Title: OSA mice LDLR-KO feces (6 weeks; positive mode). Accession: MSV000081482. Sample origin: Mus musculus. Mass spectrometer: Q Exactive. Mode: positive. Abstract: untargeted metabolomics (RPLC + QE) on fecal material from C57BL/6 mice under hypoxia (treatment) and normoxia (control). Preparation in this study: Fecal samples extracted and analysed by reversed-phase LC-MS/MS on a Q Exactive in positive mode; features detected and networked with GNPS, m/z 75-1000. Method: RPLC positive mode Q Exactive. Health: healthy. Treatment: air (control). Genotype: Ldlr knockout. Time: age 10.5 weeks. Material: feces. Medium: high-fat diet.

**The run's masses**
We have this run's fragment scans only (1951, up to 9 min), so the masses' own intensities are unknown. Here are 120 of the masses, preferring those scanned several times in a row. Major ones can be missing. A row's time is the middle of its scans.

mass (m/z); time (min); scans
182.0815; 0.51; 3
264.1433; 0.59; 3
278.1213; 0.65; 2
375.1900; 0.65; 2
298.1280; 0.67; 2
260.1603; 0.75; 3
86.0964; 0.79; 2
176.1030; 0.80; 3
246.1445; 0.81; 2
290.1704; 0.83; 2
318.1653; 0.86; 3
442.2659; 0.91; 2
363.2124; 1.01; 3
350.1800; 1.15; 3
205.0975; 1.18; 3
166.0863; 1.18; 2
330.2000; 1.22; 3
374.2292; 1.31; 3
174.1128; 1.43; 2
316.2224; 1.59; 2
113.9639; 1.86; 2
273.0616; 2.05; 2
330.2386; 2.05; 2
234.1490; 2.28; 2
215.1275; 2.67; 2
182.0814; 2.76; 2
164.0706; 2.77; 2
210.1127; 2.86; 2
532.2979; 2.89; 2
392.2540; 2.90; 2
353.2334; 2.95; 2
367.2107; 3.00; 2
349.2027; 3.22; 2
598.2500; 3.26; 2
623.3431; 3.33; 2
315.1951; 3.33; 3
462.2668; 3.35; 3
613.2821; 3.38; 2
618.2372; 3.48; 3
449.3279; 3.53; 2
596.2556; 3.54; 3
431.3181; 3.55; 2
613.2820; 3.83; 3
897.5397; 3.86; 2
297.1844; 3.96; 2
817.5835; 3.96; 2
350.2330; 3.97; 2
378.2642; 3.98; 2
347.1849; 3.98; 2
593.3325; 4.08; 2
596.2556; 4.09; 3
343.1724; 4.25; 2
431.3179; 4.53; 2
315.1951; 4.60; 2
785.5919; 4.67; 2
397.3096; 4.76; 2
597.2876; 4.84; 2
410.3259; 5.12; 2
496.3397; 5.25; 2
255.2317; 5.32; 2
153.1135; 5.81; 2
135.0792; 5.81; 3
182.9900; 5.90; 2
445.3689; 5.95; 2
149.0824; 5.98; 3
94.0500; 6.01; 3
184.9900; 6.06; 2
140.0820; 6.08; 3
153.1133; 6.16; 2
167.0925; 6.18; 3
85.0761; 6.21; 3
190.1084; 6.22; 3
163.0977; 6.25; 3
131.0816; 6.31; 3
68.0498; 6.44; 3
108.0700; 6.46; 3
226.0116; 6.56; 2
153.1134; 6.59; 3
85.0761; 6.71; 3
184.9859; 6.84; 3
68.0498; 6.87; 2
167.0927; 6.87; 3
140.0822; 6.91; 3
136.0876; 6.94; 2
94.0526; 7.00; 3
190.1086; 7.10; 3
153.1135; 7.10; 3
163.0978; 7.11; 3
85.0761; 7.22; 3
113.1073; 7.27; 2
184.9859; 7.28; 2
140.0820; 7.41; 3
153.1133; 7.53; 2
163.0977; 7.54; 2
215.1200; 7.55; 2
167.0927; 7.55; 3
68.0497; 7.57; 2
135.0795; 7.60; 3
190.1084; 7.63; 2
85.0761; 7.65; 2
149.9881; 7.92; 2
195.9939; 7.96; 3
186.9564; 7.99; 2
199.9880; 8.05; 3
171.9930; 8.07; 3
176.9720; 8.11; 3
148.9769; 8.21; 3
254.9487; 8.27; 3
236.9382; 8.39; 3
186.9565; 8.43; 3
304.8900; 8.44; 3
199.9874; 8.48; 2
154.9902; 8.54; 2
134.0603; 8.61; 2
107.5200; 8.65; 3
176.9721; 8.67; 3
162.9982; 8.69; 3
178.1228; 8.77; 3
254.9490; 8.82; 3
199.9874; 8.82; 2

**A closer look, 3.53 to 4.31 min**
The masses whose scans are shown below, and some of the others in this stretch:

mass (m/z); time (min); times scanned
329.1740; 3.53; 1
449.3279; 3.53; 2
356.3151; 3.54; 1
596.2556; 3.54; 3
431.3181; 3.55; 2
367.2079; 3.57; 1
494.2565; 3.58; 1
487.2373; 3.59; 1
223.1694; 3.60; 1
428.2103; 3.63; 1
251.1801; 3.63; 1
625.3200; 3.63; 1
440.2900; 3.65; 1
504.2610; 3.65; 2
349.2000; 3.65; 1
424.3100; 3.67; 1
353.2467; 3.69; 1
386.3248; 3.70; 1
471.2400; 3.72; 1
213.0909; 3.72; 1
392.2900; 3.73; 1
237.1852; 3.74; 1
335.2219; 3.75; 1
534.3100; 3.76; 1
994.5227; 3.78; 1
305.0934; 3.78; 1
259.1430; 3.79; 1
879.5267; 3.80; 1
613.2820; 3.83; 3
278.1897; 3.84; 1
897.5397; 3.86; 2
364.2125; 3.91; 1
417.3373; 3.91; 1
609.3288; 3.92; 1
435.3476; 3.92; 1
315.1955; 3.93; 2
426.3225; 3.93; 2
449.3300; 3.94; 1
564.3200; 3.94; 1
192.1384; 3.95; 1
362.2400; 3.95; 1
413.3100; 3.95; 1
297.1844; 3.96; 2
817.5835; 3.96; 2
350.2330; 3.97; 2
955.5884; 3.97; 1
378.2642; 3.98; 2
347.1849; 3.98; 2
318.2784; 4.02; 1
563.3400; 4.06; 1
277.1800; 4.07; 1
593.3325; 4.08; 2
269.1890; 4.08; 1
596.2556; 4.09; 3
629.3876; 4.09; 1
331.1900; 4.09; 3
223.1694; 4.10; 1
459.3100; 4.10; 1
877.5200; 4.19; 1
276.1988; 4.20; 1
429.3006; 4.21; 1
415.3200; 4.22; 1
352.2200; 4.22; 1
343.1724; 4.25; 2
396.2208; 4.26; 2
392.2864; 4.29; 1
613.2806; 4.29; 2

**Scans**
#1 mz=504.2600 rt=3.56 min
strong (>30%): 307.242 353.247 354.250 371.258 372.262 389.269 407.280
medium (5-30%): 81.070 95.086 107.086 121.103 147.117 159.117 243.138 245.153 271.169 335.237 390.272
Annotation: Likely formula C24H38O8S ([M+NH4]+, ion C24H42NO8S+).

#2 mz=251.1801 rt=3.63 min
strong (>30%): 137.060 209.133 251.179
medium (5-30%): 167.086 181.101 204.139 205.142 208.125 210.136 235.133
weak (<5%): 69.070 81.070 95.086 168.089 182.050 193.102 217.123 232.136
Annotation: Best ion formula, uncertain: C19H23+. May be an in-source fragment. (p = 0.84).
Peaks: 81.070 = C6H9+; 167.086 = C13H11+; 181.101 = C14H13+; 209.133 = C16H17+; 251.179 = C19H23+ precursor

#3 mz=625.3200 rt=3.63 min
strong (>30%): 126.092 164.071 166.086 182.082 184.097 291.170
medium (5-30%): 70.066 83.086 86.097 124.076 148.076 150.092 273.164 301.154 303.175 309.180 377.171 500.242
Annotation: Best ion formula, uncertain: C33H45N4O8+. (p = 0.74).
Peaks: 70.066 = C4H8N+; 83.086 = C6H11+; 86.097 = C5H12N+; 124.076 = C7H10NO+; 126.092 = C7H12NO+; 148.076 = C9H10NO+; 150.092 = C9H12NO+; 164.071 = C9H10NO2+; 166.086 = C9H12NO2+; 182.082 = C9H12NO3+; 184.097 = C9H14NO3+; 273.164 = C21H21+; 291.170 = C16H23N2O3+; 301.154 = C17H21N2O3+; 303.175 = C22H23O+; 309.180 = C16H25N2O4+; 377.171 = C19H25N2O6+

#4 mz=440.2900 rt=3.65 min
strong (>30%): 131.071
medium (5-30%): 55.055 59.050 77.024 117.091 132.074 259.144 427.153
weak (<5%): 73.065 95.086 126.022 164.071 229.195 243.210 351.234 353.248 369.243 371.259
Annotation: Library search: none. Tentative formulas, best first: C26H38N3O3+, score 0.12. By mass alone: 77.024 C2H5O3+, 59.050 C3H7O+, 55.055 C4H7+.

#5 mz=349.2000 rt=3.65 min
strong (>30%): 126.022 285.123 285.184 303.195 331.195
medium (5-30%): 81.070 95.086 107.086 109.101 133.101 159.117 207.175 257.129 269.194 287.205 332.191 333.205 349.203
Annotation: Likely formula C20H28O5 ([M+H]+, ion C20H29O5+). (p = 0.73).
Peaks: 81.070 = C6H9+; 95.086 = C7H11+; 107.086 = C8H11+; 109.101 = C8H13+; 133.101 = C10H13+; 159.117 = C12H15+; 207.175 = C14H23O+; 285.184 = C19H25O2+; 303.195 = C19H27O3+; 349.203 = C20H29O5+ precursor

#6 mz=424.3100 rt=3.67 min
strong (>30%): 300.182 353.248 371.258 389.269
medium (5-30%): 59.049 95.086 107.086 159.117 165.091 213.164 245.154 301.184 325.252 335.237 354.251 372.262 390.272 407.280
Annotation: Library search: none. No confident formula. By mass alone: 159.117 C12H15+, 107.086 C8H11+, 95.086 C7H11+, 59.049 C3H7O+.

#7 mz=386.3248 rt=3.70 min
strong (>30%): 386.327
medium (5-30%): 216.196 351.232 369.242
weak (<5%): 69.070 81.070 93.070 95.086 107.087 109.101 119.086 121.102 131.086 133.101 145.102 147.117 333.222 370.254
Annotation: Best ion formula, uncertain: C22H44NO4+.

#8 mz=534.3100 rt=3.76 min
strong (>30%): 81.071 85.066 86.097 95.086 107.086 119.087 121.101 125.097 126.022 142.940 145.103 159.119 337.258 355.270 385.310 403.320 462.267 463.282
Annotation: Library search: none. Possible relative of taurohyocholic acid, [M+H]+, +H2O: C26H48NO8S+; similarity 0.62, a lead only. No confident formula. By mass alone: 121.101 C9H13+, 107.086 C8H11+, 95.086 C7H11+, 86.097 C5H12N+, 85.066 C5H9O+, 81.071 C6H9+. Possible markers: 86.097 (leucine or isoleucine immonium).

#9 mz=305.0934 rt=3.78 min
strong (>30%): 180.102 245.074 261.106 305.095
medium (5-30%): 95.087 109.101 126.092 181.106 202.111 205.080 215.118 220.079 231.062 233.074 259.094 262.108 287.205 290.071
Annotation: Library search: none. No confident formula. Precursor loses C2H4O2 to 245.074. By mass alone: 109.101 C8H13+, 95.087 C7H11+.

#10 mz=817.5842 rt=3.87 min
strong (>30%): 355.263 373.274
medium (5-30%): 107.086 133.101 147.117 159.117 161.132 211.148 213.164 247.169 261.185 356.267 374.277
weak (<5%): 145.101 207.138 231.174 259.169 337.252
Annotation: The ion is C48H81O10+. (p = 1.00). Likely class: Steroids and steroid derivatives.
Peaks: 107.086 = C8H11+; 133.101 = C10H13+; 145.101 = C11H13+; 147.117 = C11H15+; 159.117 = C12H15+; 161.132 = C12H17+; 207.138 = C13H19O2+; 211.148 = C16H19+; 213.164 = C16H21+; 231.174 = C16H23O+; 247.169 = C16H23O2+; 259.169 = C17H23O2+; 261.185 = C17H25O2+; 337.252 = C24H33O+; 355.263 = C24H35O2+; 373.274 = C24H37O3+

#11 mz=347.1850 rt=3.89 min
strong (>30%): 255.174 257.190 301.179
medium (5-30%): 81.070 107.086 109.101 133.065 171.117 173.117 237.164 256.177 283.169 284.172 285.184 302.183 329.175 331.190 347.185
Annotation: The ion is C20H27O5+. (p = 1.00).
Peaks: 81.070 = C6H9+; 107.086 = C8H11+; 109.101 = C8H13+; 133.065 = C9H9O+; 171.117 = C13H15+; 173.117 = C9H17O3+; 237.164 = C18H21+; 255.174 = C18H23O+; 257.190 = C18H25O+; 283.169 = C19H23O2+; 285.184 = C19H25O2+; 301.179 = C19H25O3+; 329.175 = C20H25O4+; 347.185 = C20H27O5+ precursor

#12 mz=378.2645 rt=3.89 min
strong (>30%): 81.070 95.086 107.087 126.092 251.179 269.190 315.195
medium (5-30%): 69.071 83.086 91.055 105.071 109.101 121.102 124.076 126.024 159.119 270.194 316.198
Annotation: The ion is C22H36NO4+. (p = 0.99).
Peaks: 69.071 = C5H9+; 81.070 = C6H9+; 83.086 = C6H11+; 91.055 = C7H7+; 95.086 = C7H11+; 109.101 = C8H13+; 121.102 = C9H13+; 251.179 = C19H23+; 269.190 = C19H25O+; 315.195 = C20H27O3+

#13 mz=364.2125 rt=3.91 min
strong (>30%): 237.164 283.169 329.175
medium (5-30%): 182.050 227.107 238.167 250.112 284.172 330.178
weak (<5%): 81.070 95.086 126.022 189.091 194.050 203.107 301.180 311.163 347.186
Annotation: Likely formula C20H26O5 ([M+NH4]+, ion C20H30NO5+). (p = 0.97). Likely class: Prenol lipids.
Peaks: 189.091 = C12H13O2+; 203.107 = C13H15O2+; 237.164 = C18H21+; 283.169 = C19H23O2+; 329.175 = C20H25O4+
Structure candidates for C20H26O5 [M+NH4]+, most likely first: CC(C(=O)O)c1ccc2c(c1)C(O)CC1C(C)(C(=O)O)CCCC21C (in silico) (0.08); CC(CO)c1ccc2c(c1)C(=O)CC1C(C)(C(=O)O)CCC(O)C21C (0.05); other (0.87)

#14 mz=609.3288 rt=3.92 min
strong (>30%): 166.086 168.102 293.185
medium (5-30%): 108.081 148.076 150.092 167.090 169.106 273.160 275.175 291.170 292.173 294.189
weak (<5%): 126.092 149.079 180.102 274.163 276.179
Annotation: The ion is C33H45N4O7+. (p = 0.96). Likely class: Tetrapyrroles and derivatives.
Peaks: 108.081 = C7H10N+; 148.076 = C9H10NO+; 150.092 = C9H12NO+; 166.086 = C9H12NO2+; 168.102 = C9H14NO2+; 273.160 = C16H21N2O2+; 275.175 = C16H23N2O2+; 291.170 = C16H23N2O3+; 293.185 = C16H25N2O3+

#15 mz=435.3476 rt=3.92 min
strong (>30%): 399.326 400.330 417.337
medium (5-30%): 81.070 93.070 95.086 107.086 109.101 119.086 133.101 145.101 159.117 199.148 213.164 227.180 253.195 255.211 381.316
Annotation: The ion is C27H47O4+. (p = 1.00). Likely class: Steroids and steroid derivatives.
Peaks: 81.070 = C6H9+; 93.070 = C7H9+; 95.086 = C7H11+; 107.086 = C8H11+; 109.101 = C8H13+; 119.086 = C9H11+; 133.101 = C10H13+; 145.101 = C11H13+; 159.117 = C12H15+; 199.148 = C15H19+; 213.164 = C16H21+; 227.180 = C17H23+; 381.316 = C27H41O+; 399.326 = C27H43O2+; 417.337 = C27H45O3+

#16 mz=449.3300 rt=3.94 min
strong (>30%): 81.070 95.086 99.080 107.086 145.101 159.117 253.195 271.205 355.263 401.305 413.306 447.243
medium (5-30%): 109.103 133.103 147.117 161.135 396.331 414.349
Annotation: The ion is C27H45O5+. (p = 0.98). Likely class: Steroids and steroid derivatives.
Peaks: 81.070 = C6H9+; 95.086 = C7H11+; 99.080 = C6H11O+; 107.086 = C8H11+; 145.101 = C11H13+; 147.117 = C11H15+; 159.117 = C12H15+; 271.205 = C19H27O+; 355.263 = C24H35O2+; 401.305 = C26H41O3+; 413.306 = C27H41O3+
Structure candidates for C27H44O5 [M+H]+, most likely first: CC1CCC2(OC1)OC1CC3C4CC(O)C5CC(O)CCC5(C)C4CCC3(C)C1C2(C)O (0.14); other (0.86)

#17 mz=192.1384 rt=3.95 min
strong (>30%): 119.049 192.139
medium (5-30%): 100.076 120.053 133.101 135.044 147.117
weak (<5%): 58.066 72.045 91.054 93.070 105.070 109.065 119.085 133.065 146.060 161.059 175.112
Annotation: The ion is C12H18NO+. (p = 1.00). Likely class: Benzene and substituted derivatives.
Peaks: 91.054 = C7H7+; 100.076 = C5H10NO+; 105.070 = C8H9+; 119.049 = C8H7O+; 133.101 = C10H13+; 147.117 = C11H15+; 192.139 = C12H18NO+ precursor

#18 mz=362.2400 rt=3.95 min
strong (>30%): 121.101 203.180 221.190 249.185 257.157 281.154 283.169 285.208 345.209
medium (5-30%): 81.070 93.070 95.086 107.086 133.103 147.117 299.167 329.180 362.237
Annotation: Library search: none. No confident formula. By mass alone: 147.117 C11H15+, 121.101 C9H13+, 107.086 C8H11+, 95.086 C7H11+, 93.070 C7H9+, 81.070 C6H9+.

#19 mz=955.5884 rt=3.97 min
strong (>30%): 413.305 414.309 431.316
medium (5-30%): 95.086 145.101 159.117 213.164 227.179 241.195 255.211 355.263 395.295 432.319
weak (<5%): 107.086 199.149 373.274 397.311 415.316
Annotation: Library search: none. No confident formula. By mass alone: 159.117 C12H15+, 145.101 C11H13+, 95.086 C7H11+.

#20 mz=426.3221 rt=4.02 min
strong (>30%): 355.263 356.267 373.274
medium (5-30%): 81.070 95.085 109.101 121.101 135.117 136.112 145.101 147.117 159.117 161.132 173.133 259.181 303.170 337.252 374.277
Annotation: The ion is C24H44NO5+. (p = 1.00). Likely class: Steroids and steroid derivatives.
Peaks: 81.070 = C6H9+; 95.085 = C7H11+; 109.101 = C8H13+; 121.101 = C9H13+; 135.117 = C10H15+; 145.101 = C11H13+; 147.117 = C11H15+; 159.117 = C12H15+; 161.132 = C12H17+; 173.133 = C13H17+; 337.252 = C24H33O+; 355.263 = C24H35O2+; 373.274 = C24H37O3+

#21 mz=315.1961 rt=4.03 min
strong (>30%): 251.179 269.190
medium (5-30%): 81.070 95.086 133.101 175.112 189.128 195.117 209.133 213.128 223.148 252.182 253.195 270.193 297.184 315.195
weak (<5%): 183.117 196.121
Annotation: The ion is C20H27O3+. (p = 1.00). Likely class: Prenol lipids.
Peaks: 81.070 = C6H9+; 95.086 = C7H11+; 133.101 = C10H13+; 175.112 = C12H15O+; 183.117 = C14H15+; 189.128 = C13H17O+; 195.117 = C15H15+; 209.133 = C16H17+; 213.128 = C15H17O+; 223.148 = C17H19+; 251.179 = C19H23+; 253.195 = C19H25+; 269.190 = C19H25O+; 297.184 = C20H25O2+; 315.195 = C20H27O3+ precursor

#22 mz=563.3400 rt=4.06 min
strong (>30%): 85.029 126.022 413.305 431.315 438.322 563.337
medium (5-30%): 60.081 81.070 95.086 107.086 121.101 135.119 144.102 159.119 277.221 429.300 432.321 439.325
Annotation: Likely formula C27H50N2O8S ([M+H]+, ion C27H51N2O8S+). (p = 0.91).
Peaks: 60.081 = C3H10N+; 81.070 = C6H9+; 85.029 = C4H5O2+; 95.086 = C7H11+; 107.086 = C8H11+; 121.101 = C9H13+; 126.022 = C2H8NO3S+; 144.102 = C7H14NO2+; 277.221 = C15H33O2S+; 438.322 = C25H44NO5+; 563.337 = C27H51N2O8S+ precursor
Structure candidates for C27H50N2O8S [M+H]+, most likely first: C[N+](C)(C)CC(CC(=O)[O-])OC(=O)CCCCCCCC=CCCCCCCCC(=O)NCCS(=O)(=O)O (in silico) (0.19); other (0.81)

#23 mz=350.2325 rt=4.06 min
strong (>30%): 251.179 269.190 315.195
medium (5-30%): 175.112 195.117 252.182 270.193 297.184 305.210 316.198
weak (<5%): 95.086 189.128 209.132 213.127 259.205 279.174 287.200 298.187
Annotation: Tentatively CC(C)(O)c1ccc2c(c1)C(O)CC1C(C)(C(=O)O)CCCC21C or a related isomer (C20H28O4, [M+NH4]+). (p = 0.65).
Peaks: 175.112 = C12H15O+; 251.179 = C19H23+; 269.190 = C19H25O+; 279.174 = C20H23O+; 297.184 = C20H25O2+; 305.210 = C19H29O3+; 315.195 = C20H27O3+
Structure candidates for C20H28O4 [M+NH4]+, most likely first: CC(C)(O)c1ccc2c(c1)C(O)CC1C(C)(C(=O)O)CCCC21C (0.28); CC(CO)c1ccc2c(c1)C(O)CC1C(C)(C(=O)O)CCCC21C (0.12); 1beta,7beta-Dihydroxydehydroabietic acid, CC(C)c1ccc2c(c1)C(O)CC1C(C)(C(=O)O)CCC(O)C21C (0.05); CC(C)(O)c1ccc2c(c1)CCC1C(C)(C(=O)O)CCC(O)C21C (0.03); CC(O)(CO)c1ccc2c(c1)CCC1C(C)(C(=O)O)CCCC21C (0.03); other (0.49)

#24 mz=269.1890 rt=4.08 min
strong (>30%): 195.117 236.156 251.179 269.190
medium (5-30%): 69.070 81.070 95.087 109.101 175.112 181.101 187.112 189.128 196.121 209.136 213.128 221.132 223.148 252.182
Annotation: The ion is C19H25O+. (p = 1.00).
Peaks: 69.070 = C5H9+; 81.070 = C6H9+; 95.087 = C7H11+; 109.101 = C8H13+; 175.112 = C12H15O+; 181.101 = C14H13+; 187.112 = C13H15O+; 189.128 = C13H17O+; 195.117 = C15H15+; 213.128 = C15H17O+; 221.132 = C17H17+; 223.148 = C17H19+; 236.156 = C18H20+•; 251.179 = C19H23+; 269.190 = C19H25O+ precursor

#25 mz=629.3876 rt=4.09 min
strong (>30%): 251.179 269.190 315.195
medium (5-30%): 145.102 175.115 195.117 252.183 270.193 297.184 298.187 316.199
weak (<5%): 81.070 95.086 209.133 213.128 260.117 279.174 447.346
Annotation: The ion is C40H53O6+. (p = 0.95).
Peaks: 145.102 = C11H13+; 195.117 = C15H15+; 213.128 = C15H17O+; 251.179 = C19H23+; 269.190 = C19H25O+; 279.174 = C20H23O+; 297.184 = C20H25O2+; 315.195 = C20H27O3+

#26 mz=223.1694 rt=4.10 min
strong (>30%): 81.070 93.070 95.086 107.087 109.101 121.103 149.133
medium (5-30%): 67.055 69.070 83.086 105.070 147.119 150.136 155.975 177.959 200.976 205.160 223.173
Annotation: The ion is C14H23O2+. (p = 1.00).
Peaks: 67.055 = C5H7+; 69.070 = C5H9+; 81.070 = C6H9+; 83.086 = C6H11+; 93.070 = C7H9+; 95.086 = C7H11+; 105.070 = C8H9+; 109.101 = C8H13+; 149.133 = C11H17+; 205.160 = C14H21O+

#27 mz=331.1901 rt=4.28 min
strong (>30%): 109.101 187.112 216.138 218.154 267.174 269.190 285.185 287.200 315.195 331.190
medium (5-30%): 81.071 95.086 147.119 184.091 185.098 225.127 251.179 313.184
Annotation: The ion is C20H27O4+. (p = 1.00).
Peaks: 81.071 = C6H9+; 95.086 = C7H11+; 109.101 = C8H13+; 187.112 = C13H15O+; 225.127 = C16H17O+; 251.179 = C19H23+; 267.174 = C19H23O+; 269.190 = C19H25O+; 285.185 = C19H25O2+; 287.200 = C19H27O2+; 331.190 = C20H27O4+ precursor

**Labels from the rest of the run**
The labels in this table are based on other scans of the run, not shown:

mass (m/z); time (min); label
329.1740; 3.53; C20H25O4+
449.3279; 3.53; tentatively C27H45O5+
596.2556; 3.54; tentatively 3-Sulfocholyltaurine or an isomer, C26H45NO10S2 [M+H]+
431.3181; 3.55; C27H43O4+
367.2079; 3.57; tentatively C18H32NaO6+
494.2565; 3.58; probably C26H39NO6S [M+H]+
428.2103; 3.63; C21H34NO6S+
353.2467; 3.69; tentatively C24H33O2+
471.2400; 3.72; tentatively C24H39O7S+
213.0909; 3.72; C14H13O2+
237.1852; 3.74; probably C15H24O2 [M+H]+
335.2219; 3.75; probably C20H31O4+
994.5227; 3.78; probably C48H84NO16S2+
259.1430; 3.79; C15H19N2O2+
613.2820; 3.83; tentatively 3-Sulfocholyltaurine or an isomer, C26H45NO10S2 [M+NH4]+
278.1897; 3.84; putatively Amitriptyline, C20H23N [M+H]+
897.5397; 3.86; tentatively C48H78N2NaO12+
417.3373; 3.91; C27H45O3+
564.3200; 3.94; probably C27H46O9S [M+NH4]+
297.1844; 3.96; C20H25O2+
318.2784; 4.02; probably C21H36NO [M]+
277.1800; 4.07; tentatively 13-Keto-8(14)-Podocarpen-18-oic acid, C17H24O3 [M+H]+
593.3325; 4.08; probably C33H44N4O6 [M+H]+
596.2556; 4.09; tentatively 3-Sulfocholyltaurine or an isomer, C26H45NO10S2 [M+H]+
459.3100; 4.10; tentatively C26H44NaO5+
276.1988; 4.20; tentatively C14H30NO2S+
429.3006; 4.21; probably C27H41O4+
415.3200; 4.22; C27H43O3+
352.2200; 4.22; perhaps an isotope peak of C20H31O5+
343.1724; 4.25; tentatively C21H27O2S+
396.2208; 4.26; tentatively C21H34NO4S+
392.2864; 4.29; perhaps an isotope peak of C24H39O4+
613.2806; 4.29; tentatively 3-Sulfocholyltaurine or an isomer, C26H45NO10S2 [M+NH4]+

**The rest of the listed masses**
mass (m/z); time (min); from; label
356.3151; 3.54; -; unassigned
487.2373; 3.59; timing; probably [M+H]+ of the molecule that gives 504.2610 (C24H38O8S)
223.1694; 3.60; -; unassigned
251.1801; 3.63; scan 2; tentatively C19H23+
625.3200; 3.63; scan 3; tentatively C33H45N4O8+
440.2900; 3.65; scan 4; unassigned
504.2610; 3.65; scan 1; probably C24H38O8S [M+NH4]+
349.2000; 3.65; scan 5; probably C20H28O5 [M+H]+
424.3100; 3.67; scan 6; unassigned
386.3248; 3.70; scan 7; tentatively C22H44NO4+
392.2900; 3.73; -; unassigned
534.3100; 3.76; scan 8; unassigned
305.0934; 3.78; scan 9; unassigned
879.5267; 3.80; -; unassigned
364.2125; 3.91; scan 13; probably C20H26O5 [M+NH4]+
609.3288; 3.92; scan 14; C33H45N4O7+
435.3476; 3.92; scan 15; C27H47O4+
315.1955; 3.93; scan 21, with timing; probably [M+H-H2O]+ of the molecule that gives 350.2330 (C20H28O4)
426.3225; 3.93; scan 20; C24H44NO5+
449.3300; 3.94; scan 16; C27H45O5+
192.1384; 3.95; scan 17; C12H18NO+
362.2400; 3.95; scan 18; unassigned
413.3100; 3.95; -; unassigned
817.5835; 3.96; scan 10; C48H81O10+
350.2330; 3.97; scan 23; tentatively CC(C)(O)c1ccc2c(c1)C(O)CC1C(C)(C(=O)O)CCCC21C or an isomer, C20H28O4 [M+NH4]+
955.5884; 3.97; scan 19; unassigned
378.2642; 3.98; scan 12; C22H36NO4+
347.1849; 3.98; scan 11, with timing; probably [M+H]+ of the molecule that gives 364.2125 (C20H26O5)
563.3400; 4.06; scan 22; probably C27H50N2O8S [M+H]+
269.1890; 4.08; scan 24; C19H25O+
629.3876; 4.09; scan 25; C40H53O6+
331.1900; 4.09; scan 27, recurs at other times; C20H27O4+ (perhaps background, or a peak's tail)
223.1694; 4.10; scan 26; C14H23O2+
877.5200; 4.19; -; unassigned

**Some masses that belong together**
- At 3.65 min, 2 masses probably come from one molecule, C24H38O8S: 504.2610 [M+NH4]+ and 487.2373 [M+H]+.
- At 3.91 min, 2 masses probably come from one molecule, C20H26O5: 364.2125 [M+NH4]+ and 347.1849 [M+H]+.
- At 3.97 min, 2 masses probably come from one molecule, tentatively CC(C)(O)c1ccc2c(c1)C(O)CC1C(C)(C(=O)O)CCCC21C or an isomer (C20H28O4): 350.2330 [M+NH4]+ and 315.1955 [M+H-H2O]+.